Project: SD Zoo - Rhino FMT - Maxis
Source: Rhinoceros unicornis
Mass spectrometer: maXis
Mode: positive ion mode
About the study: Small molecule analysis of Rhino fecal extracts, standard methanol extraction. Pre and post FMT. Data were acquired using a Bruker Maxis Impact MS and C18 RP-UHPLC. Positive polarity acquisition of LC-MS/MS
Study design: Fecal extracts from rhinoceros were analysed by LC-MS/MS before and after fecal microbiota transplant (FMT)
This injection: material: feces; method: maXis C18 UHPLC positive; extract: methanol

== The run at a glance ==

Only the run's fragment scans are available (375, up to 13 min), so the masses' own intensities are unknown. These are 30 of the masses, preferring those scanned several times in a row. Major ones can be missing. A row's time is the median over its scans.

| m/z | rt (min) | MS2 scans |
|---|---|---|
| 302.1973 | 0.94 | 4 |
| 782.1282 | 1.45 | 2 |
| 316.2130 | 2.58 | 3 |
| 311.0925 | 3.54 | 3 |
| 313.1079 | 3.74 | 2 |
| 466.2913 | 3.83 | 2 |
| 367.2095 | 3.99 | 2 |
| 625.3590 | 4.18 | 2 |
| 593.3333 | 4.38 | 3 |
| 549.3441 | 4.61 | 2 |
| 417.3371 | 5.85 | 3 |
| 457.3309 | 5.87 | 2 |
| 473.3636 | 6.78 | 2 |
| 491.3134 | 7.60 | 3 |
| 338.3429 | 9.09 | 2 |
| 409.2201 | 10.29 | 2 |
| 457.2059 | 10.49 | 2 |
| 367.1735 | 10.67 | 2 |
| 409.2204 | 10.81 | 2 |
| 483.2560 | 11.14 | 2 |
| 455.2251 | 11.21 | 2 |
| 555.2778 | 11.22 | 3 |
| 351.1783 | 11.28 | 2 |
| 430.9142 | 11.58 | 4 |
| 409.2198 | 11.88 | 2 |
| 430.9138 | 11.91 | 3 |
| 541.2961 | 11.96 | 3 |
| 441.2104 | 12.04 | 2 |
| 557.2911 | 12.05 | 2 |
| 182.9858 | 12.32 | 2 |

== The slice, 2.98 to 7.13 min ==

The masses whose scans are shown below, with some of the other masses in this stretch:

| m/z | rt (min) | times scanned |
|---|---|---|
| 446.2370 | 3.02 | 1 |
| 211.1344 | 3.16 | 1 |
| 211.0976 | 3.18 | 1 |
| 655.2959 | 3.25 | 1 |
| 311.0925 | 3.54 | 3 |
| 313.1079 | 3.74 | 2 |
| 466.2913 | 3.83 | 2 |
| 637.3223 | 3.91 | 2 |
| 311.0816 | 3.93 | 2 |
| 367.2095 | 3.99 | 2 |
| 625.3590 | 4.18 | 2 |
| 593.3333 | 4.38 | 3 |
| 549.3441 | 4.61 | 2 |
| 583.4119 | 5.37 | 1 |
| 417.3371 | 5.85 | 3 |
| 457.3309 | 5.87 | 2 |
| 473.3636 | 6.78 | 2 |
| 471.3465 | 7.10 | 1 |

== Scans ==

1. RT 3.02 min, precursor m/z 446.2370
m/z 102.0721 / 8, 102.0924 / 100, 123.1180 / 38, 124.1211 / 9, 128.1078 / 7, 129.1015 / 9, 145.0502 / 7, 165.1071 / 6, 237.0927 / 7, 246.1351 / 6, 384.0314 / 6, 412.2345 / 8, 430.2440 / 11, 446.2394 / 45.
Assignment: Best ion formula, uncertain: C21H36NO9+. Estimated probability 0.52.
Fragment ions:
- 102.0924 C5H12NO+
- 123.1180 C9H15+
- 128.1078 C7H14NO+
- 145.0502 C6H9O4+
- 237.0927 C16H13O2+
- 246.1351 C11H20NO5+
- 446.2394 C21H36NO9+ precursor
Candidates for C21H35NO9 [M+H]+, with the chance of each:
- CC1(C)CC(OC(=O)CCC(=O)OCCOC(=O)CCC(=O)O)CC(C)(C)N1CCO (in silico) (0.21)
- other (0.79)

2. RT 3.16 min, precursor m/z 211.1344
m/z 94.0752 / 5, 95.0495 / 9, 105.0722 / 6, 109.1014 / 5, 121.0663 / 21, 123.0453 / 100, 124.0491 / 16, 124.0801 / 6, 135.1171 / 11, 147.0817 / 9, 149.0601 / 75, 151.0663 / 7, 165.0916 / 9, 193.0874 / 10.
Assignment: Ion C12H19O3+, likely [M+H]+ of C12H18O3; structure open. Estimated probability 0.86.
Fragment ions:
- 95.0495 C6H7O+
- 105.0722 C8H9+
- 109.1014 C8H13+
- 121.0663 C8H9O+ loss of C4H10O2
- 135.1171 C10H15+ loss of C2H4O3
- 147.0817 C10H11O+
- 149.0601 C9H9O2+
- 165.0916 C10H13O2+ loss of C2H6O

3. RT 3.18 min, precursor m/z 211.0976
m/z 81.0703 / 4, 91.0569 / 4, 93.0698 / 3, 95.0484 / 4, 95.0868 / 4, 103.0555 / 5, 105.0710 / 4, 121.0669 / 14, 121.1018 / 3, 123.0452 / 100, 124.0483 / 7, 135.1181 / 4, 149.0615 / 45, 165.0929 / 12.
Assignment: [M+H]+ of C11H14O4; best candidate, uncertain: O=C(O)CCCCc1cc(O)cc(O)c1. Estimated probability 0.58.
Fragment ions:
- 95.0868 C7H11+
- 103.0555 C8H7+
- 105.0710 C8H9+
- 121.0669 C8H9O+ loss of C3H6O3
- 149.0615 C9H9O2+ loss of C2H6O2
- 165.0929 C10H13O2+ loss of CH2O2
Candidates for C11H14O4 [M+H]+, with the chance of each:
- O=C(O)CCCCc1cc(O)cc(O)c1 (0.58)
- 5-34DiHydroxyPhenylValeric acid, O=C(O)CCCCc1ccc(O)c(O)c1 (0.06)
- other (0.36)

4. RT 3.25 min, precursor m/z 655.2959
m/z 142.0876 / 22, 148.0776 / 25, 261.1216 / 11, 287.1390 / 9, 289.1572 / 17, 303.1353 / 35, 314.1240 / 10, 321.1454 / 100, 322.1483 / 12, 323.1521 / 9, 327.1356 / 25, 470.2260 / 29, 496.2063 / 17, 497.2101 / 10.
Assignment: Best ion formula, uncertain: C37H40FN4O6+. Estimated probability 0.55.
Fragment ions:
- 142.0876 C7H12NO2+

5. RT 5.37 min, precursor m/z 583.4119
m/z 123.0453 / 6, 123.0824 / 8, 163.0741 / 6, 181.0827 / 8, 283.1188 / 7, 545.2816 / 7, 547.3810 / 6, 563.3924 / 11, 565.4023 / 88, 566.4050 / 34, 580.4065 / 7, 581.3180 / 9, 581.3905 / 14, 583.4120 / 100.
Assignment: Losses from the precursor: H2O to 565.4023. Tentative formulas, best first: C33H56N2NaO5+ 0.12. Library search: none.

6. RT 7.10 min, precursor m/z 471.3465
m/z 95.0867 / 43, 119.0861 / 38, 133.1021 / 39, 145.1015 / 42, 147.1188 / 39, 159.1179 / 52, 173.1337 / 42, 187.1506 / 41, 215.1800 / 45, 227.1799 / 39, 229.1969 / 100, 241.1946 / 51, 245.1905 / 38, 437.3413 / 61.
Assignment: Ion C30H47O4+, likely [M+H]+ of C30H46O4; structure open. Estimated probability 0.73.
Fragment ions:
- 95.0867 C7H11+
- 119.0861 C9H11+
- 133.1021 C10H13+
- 145.1015 C11H13+
- 147.1188 C11H15+
- 159.1179 C12H15+
- 173.1337 C13H17+
- 187.1506 C14H19+
- 215.1800 C16H23+
- 227.1799 C17H23+
- 229.1969 C17H25+
- 241.1946 C18H25+
- 245.1905 C17H25O+

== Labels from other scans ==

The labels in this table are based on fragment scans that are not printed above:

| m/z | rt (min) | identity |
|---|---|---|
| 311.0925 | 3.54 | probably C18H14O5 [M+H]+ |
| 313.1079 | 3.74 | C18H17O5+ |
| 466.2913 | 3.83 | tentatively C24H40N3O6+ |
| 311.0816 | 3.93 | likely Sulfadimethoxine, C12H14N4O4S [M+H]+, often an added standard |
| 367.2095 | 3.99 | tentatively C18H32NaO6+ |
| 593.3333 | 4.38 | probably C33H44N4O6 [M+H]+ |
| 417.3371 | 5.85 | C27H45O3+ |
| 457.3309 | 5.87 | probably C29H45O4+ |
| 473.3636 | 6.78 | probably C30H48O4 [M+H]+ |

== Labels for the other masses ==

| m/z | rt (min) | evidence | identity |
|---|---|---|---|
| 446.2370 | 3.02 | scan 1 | tentatively C21H36NO9+ |
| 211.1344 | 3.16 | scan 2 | probably C12H18O3 [M+H]+ |
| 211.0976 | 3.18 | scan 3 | tentatively O=C(O)CCCCc1cc(O)cc(O)c1, C11H14O4 [M+H]+ |
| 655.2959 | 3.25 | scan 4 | tentatively C37H40FN4O6+ |
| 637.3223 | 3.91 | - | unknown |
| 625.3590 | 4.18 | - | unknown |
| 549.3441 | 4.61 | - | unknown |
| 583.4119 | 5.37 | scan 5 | unknown |
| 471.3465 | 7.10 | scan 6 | probably C30H46O4 [M+H]+ |